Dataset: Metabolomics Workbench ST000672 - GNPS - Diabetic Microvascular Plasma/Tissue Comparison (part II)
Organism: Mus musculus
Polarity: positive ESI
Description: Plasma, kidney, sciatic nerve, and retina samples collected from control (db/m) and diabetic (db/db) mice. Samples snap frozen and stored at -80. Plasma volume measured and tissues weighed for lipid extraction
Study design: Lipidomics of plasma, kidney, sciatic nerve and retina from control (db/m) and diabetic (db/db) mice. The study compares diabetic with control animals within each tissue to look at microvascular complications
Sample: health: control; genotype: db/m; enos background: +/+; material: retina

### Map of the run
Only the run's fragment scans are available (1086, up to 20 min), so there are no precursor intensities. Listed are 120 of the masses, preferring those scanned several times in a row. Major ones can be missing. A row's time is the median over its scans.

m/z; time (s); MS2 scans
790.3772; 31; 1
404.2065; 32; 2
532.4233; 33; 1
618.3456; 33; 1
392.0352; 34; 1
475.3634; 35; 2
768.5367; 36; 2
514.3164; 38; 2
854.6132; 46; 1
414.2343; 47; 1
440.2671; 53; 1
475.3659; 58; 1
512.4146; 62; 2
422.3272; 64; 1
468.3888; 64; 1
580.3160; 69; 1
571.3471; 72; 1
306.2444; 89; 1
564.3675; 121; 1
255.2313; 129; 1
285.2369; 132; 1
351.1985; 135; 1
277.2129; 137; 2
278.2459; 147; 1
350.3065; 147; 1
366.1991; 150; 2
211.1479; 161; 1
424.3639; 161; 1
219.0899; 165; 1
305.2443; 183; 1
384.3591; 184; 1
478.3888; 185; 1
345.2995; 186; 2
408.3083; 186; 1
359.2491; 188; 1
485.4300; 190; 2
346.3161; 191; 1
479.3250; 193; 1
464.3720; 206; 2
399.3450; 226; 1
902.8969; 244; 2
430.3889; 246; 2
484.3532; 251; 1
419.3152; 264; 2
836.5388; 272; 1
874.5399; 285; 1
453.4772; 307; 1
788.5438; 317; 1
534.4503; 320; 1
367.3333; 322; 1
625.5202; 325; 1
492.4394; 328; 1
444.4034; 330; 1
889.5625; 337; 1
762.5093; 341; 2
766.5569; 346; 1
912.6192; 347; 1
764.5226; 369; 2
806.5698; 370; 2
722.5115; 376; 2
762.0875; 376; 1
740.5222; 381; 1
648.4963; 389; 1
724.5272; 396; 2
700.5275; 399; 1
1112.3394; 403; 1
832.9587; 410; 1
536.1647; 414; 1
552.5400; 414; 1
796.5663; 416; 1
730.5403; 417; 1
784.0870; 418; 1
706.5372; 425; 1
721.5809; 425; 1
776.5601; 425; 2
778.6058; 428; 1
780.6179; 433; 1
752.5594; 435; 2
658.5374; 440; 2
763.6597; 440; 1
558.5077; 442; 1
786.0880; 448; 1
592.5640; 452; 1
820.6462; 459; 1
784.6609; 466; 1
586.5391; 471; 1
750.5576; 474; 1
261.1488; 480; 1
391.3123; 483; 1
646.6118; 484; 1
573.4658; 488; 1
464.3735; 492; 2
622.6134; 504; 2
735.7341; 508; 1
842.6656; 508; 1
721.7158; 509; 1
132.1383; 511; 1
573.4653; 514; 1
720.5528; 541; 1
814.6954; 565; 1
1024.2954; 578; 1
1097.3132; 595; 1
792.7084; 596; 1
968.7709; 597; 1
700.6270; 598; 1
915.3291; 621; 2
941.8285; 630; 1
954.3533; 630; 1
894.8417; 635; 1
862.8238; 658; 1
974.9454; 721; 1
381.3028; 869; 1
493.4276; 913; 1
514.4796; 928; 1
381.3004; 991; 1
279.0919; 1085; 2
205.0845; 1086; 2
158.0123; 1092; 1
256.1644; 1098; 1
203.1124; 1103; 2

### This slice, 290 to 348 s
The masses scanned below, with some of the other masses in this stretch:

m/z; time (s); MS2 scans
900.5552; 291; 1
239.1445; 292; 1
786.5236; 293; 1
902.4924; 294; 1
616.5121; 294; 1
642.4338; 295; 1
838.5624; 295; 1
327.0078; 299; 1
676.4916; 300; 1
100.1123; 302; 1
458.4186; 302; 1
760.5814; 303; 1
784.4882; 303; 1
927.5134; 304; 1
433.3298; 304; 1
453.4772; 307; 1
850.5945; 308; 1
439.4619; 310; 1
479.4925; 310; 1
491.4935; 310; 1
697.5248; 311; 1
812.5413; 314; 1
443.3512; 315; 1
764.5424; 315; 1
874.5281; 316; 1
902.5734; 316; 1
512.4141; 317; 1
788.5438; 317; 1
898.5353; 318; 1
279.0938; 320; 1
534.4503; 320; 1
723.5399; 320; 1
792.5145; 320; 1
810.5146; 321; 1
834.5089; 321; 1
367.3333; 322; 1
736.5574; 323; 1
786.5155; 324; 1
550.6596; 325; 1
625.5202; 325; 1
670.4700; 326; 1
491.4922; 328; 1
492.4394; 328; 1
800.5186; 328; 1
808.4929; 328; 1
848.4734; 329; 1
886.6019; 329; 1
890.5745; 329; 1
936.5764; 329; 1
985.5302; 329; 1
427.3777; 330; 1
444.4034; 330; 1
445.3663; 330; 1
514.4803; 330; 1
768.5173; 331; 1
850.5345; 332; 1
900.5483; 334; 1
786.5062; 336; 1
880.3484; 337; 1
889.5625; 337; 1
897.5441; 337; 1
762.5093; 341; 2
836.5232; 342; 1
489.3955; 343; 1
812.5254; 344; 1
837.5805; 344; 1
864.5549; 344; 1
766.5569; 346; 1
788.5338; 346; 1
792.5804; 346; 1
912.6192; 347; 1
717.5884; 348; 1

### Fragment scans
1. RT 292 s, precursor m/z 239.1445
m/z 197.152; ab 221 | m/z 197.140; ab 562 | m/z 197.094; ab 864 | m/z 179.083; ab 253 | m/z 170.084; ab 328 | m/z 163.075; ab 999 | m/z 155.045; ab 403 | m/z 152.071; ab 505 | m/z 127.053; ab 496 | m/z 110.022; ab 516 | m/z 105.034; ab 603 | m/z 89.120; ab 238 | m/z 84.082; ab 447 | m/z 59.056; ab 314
Not annotated.

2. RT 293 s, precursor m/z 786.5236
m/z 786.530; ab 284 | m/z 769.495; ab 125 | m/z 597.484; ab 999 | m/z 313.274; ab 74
Ion formula probably C42H77NO10P+.
Peak formulas, by exact mass:
  313.274 = C19H37O3+
  786.530 = precursor

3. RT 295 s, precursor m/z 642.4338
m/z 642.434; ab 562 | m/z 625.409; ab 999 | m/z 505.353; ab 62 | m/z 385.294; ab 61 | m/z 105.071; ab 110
Ion formula probably C38H60NO7+. Estimated probability 0.51.
Ranked candidates for C38H56O7 [M+NH4]+:
  CCCCCCCCCCCCCCCC(=O)OCC(O)C1OC(c2ccc(C)cc2)OC2COC(c3ccc(C)cc3)OC21 (in silico), p=0.10
  none of these, p=0.90
Peak formulas, by exact mass:
  105.071 = C8H9+
  385.294 = C22H41O5+
  505.353 = C30H49O6+
  625.409 = C38H57O7+
  642.434 = precursor

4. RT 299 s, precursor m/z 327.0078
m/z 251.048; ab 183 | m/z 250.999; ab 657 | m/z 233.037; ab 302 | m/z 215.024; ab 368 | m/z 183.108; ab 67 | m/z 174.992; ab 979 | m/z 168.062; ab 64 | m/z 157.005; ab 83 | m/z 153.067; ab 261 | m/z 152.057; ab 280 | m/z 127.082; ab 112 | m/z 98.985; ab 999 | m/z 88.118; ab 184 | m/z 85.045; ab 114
Likely formula C9H18Cl3O4P ([M+H]+, ion C9H19Cl3O4P+).

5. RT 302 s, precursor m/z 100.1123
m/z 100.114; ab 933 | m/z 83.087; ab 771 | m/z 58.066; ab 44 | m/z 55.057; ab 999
Composition C6H14N+; not identified further.

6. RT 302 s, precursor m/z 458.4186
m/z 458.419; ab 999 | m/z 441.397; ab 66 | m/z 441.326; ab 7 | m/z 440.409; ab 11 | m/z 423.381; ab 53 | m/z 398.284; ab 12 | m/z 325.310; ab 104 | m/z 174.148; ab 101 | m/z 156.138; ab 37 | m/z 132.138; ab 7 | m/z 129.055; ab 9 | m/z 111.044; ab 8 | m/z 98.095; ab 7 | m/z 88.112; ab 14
Ion formula probably C27H56NO4+. Estimated probability 0.71.
Peak formulas, by exact mass:
  88.112 = C5H14N+
  111.044 = C6H7O2+
  129.055 = C6H9O3+
  132.138 = C7H18NO+
  156.138 = C9H18NO+
  325.310 = C21H41O2+
  423.381 = C27H51O3+
  440.409 = C27H54NO3+
  441.397 = C27H53O4+
  458.419 = precursor

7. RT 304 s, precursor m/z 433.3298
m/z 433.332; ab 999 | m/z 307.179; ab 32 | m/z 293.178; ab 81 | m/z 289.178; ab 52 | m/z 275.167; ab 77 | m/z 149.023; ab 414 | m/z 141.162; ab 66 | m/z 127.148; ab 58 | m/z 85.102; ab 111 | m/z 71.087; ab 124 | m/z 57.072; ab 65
Likely formula C27H44O4 ([M+H]+, ion C27H45O4+). Estimated probability 0.92. Likely class: Benzene and substituted derivatives. This scan alone may not settle the call.
Peak formulas, by exact mass:
  85.102 = C6H13+
  127.148 = C9H19+
  149.023 = C8H5O3+
  433.332 = precursor

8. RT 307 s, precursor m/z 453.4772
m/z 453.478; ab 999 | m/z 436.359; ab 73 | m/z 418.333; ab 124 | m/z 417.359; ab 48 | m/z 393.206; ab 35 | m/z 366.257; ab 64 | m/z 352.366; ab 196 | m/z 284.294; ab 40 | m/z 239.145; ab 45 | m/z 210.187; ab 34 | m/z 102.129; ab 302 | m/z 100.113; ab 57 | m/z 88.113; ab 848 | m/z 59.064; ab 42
Ion formula probably C29H61N2O+. This scan alone may not settle the call. Estimated probability 0.71.
Peak formulas, by exact mass:
  88.113 = C5H14N+
  100.113 = C6H14N+
  210.187 = C13H24NO+
  284.294 = C18H38NO+
  453.478 = precursor

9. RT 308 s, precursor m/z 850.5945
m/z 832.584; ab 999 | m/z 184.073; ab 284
Likely formula C48H84NO9P ([M+H]+, ion C48H85NO9P+). Estimated probability 0.80.
Peak formulas, by exact mass:
  184.073 = C5H15NO4P+
  832.584 = C48H83NO8P+

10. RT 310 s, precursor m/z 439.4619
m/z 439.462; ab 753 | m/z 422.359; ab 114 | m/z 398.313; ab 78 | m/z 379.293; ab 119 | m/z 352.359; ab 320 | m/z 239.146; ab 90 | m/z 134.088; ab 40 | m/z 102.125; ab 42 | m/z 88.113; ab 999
Composition C28H59N2O+; not identified further. This scan alone may not settle the call. Estimated probability 0.91.
Peak formulas, by exact mass:
  88.113 = C5H14N+
  352.359 = C23H46NO+
  439.462 = precursor

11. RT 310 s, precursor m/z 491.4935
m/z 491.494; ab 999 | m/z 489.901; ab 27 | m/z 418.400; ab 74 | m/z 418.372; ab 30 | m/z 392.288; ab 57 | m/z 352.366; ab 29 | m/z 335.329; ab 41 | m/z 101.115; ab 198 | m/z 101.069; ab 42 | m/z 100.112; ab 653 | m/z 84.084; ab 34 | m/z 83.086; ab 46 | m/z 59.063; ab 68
Low-mass fragments fit 100.112 C6H14N+, 83.086 C6H11+.

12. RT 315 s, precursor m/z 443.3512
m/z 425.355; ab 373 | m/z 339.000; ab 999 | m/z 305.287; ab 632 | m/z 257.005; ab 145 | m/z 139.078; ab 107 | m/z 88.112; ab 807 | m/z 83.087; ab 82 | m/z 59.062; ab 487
Low-mass fragments fit 88.112 C5H14N+, 83.087 C6H11+.

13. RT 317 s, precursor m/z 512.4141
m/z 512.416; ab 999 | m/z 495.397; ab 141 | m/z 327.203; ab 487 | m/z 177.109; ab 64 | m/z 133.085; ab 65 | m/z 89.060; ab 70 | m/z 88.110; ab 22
Ion formula probably C26H58NO8+. This scan alone may not settle the call. Estimated probability 0.77.
Ranked candidates for C26H54O8 [M+NH4]+:
  Dodecylheptaglycol, CCCCCCCCCCCCOCCOCCOCCOCCOCCOCCOCCO, p=0.11
  CCCCCCCCCCC(C)OCCOCCOCCOCCOCCOCCOCCO (in silico), p=0.03
  none of these, p=0.86
Peak formulas, by exact mass:
  89.060 = C4H9O2+
  327.203 = C14H31O8+
  512.416 = precursor

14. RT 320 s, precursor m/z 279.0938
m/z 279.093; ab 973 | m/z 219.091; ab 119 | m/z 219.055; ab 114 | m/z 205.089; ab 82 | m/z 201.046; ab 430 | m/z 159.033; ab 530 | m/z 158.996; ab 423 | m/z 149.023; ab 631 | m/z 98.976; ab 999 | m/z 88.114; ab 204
Composition C18H16OP+; not identified further. Some main peaks are unassigned, so the spectrum may be mixed.

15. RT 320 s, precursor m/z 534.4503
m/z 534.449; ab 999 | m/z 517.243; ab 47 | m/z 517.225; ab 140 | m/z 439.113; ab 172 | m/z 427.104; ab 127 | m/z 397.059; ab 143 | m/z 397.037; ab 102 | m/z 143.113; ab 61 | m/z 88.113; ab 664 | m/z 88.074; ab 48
Low-mass fragments fit 88.113 C5H14N+. Tentative formulas, best first: C33H60NO4+, score 0.08.

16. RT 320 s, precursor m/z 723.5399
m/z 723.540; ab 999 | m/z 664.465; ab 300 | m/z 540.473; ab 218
Tentatively the lipid SM 34:2;O2 (C39H77N2O6P, [M+Na]+). Estimated probability 0.55.
Peak formulas, by exact mass:
  664.465 = C36H68NNaO6P+
  723.540 = precursor

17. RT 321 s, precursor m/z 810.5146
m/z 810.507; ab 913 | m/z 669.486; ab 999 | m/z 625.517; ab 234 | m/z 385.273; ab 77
Tentatively the lipid PS 36:3 (C42H76NO10P, [M+Na]+). What was isolated is the M+2 isotope of that ion. Estimated probability 0.50.

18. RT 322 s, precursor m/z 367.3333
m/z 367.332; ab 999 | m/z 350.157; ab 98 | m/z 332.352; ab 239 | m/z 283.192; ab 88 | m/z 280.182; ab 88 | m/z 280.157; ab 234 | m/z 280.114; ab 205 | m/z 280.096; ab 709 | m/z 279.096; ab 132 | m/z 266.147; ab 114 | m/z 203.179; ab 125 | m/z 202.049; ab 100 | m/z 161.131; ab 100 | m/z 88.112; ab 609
Low-mass fragments fit 88.112 C5H14N+.

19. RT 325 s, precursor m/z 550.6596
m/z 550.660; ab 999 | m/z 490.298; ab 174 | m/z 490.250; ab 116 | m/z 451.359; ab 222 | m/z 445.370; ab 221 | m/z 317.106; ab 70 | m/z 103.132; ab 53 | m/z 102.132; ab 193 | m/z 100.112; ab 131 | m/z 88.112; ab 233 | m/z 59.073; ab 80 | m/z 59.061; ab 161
Low-mass fragments fit 100.112 C6H14N+, 88.112 C5H14N+, 59.061 C2H7N2+.

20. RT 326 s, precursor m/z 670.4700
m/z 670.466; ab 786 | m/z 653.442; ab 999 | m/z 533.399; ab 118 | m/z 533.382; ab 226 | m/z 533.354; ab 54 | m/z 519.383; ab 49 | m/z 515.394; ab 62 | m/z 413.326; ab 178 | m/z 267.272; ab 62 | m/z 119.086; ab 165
Likely formula C40H60O7 ([M+NH4]+, ion C40H64NO7+). Estimated probability 0.77.
Peak formulas, by exact mass:
  119.086 = C9H11+
  413.326 = C24H45O5+
  515.394 = C29H55O7+
  519.383 = C35H51O3+
  533.382 = C32H53O6+
  533.399 = C36H53O3+
  653.442 = C40H61O7+
  670.466 = precursor

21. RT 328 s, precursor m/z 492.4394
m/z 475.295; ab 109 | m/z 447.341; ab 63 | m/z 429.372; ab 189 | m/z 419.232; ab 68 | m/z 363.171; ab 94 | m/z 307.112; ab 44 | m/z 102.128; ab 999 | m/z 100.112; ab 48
Ion formula probably C31H58NO3+. Estimated probability 0.78.
Peak formulas, by exact mass:
  429.372 = C29H49O2+

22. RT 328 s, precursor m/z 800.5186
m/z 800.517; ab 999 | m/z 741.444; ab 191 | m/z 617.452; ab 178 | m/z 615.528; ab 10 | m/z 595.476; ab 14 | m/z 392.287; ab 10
Tentatively the lipid PC 36:6 (C44H76NO8P, [M+Na]+). Estimated probability 0.60.
Peak formulas, by exact mass:
  741.444 = C41H67NaO8P+
  800.517 = precursor

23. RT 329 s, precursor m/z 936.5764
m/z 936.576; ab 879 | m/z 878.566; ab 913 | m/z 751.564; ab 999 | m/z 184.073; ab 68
Ion formula probably C54H83NO10P+.

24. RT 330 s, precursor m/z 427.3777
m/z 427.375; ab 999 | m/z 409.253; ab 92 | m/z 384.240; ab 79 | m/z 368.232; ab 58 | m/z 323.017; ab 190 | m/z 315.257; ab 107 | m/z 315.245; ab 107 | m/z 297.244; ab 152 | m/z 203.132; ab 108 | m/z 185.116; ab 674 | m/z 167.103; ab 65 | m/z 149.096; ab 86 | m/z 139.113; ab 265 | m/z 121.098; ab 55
Composition C26H51O4+; not identified further. This scan alone may not settle the call.

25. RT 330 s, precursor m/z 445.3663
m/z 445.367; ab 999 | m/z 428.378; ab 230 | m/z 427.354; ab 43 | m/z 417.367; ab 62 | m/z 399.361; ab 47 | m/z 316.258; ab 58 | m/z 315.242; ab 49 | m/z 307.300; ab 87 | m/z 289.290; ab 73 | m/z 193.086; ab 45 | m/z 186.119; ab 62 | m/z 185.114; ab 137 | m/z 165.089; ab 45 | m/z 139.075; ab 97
Ion formula probably C29H49O3+. The call may need more than this one scan.

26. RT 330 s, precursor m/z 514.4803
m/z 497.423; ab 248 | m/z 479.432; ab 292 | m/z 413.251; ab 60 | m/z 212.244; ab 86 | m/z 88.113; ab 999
Low-mass fragments fit 88.113 C5H14N+. Tentative formulas, best first: C31H64NO4+, score 0.34.

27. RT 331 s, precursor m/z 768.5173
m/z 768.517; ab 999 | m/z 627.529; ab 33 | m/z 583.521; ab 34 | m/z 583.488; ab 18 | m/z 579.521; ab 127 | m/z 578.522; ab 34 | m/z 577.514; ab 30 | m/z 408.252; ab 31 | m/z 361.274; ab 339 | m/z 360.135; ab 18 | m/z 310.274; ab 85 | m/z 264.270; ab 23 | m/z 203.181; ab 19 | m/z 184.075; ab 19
Tentatively the lipid PS O-36:5 (C42H74NO9P, [M+H]+). Estimated probability 0.53.
Peak formulas, by exact mass:
  184.075 = C12H10NO+
  203.181 = C15H23+
  264.270 = C18H34N+
  310.274 = C19H36NO2+
  360.135 = C19H23NO4P+
  361.274 = C23H37O3+
  583.488 = C35H68O4P+
  583.521 = C36H72O3P+
  768.517 = precursor

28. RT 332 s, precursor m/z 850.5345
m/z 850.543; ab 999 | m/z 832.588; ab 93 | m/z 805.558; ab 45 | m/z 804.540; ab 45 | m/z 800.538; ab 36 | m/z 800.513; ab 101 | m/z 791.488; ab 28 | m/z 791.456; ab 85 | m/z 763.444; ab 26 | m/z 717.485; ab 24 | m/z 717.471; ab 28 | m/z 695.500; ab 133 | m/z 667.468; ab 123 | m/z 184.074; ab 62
Tentatively the lipid PC 40:9 (C48H78NO8P, [M+Na]+).

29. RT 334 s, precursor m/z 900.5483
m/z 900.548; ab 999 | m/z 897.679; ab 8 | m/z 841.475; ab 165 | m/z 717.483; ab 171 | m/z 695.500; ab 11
Ion formula probably C52H80NNaO8P+. Another ion of the same compound would help confirm this. Estimated probability 0.55.
Peak formulas, by exact mass:
  841.475 = C49H71NaO8P+
  900.548 = precursor

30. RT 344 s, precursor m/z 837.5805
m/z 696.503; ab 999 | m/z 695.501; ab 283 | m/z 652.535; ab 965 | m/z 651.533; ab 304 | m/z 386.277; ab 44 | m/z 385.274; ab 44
Ion formula probably C46H86KO10+. Another ion of the same compound would help confirm this.

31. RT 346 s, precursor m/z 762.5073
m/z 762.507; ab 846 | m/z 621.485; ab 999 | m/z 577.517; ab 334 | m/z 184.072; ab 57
Composition C43H73NO8P+; not identified further. This scan alone may not settle the call.

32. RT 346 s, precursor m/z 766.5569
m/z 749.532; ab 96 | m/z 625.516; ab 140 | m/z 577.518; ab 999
Ion formula probably C40H81NO10P+.
Peak formulas, by exact mass:
  577.518 = C37H69O4+
  625.516 = C34H74O7P+
  749.532 = C40H78O10P+

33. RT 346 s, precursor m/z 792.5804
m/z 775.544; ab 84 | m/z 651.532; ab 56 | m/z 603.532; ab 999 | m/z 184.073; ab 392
Ion formula probably C42H83NO10P+. Estimated probability 0.75.
Peak formulas, by exact mass:
  184.073 = C5H15NO4P+
  603.532 = C39H71O4+
  651.532 = C36H76O7P+
  775.544 = C42H80O10P+

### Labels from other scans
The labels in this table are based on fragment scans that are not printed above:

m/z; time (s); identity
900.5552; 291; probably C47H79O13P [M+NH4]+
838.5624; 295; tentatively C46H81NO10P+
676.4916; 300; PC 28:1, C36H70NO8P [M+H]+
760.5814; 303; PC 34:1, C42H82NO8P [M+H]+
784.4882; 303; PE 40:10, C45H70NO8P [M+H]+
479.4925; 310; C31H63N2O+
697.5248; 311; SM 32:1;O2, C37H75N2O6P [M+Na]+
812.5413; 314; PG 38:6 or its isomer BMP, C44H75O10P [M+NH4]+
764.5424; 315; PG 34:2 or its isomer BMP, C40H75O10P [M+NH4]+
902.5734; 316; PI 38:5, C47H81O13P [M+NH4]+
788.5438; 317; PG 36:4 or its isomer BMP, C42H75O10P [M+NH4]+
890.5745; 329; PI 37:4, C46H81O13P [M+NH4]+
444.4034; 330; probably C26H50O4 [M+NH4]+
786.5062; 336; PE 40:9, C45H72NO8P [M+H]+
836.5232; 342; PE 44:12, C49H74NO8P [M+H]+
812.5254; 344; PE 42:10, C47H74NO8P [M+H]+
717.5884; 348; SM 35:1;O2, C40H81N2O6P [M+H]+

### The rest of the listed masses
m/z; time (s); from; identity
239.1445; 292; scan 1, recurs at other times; unknown (perhaps background, or a peak's tail)
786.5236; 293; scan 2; tentatively C42H77NO10P+
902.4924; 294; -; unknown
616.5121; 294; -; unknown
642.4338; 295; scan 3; tentatively C38H60NO7+
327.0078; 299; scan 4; probably C9H18Cl3O4P [M+H]+
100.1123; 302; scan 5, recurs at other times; probably C6H14N+ (perhaps background, or a peak's tail)
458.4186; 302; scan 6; tentatively C27H56NO4+
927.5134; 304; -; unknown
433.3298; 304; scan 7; probably C27H44O4 [M+H]+
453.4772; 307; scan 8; tentatively C29H61N2O+
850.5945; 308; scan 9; probably C48H84NO9P [M+H]+
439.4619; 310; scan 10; probably C28H59N2O+
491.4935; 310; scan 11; unknown
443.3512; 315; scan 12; unknown
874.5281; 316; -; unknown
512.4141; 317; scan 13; tentatively C26H58NO8+
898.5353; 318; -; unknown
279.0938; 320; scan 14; probably C18H16OP+ (the spectrum may be mixed)
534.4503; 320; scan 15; unknown
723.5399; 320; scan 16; tentatively SM 34:2;O2, C39H77N2O6P [M+Na]+
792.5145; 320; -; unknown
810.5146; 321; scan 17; perhaps an isotope peak of C42H76NNaO10P+
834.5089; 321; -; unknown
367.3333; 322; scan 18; unknown
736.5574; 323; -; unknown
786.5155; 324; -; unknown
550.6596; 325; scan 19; unknown
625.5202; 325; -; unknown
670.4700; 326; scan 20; probably C40H60O7 [M+NH4]+
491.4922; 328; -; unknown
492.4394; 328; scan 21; tentatively C31H58NO3+
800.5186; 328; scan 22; tentatively PC 36:6, C44H76NO8P [M+Na]+
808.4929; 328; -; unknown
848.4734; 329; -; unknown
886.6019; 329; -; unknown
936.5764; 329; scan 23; tentatively C54H83NO10P+
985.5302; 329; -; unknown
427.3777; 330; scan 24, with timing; probably [M+H]+ of the molecule that gives 444.4034 (C26H50O4)
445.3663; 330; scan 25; tentatively C29H49O3+
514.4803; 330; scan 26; unknown
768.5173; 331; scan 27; tentatively PS O-36:5, C42H74NO9P [M+H]+
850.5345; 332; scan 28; tentatively PC 40:9, C48H78NO8P [M+Na]+
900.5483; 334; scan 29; tentatively C52H80NNaO8P+
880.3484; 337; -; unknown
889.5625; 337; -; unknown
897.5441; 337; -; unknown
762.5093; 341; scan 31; probably C43H73NO8P+
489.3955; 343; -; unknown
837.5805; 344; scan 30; tentatively C46H86KO10+
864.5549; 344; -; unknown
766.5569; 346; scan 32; tentatively C40H81NO10P+
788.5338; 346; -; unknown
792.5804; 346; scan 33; tentatively C42H83NO10P+
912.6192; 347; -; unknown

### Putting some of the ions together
- At 330 s, 2 masses probably come from one molecule, C26H50O4: 444.4034 [M+NH4]+ and 427.3777 [M+H]+.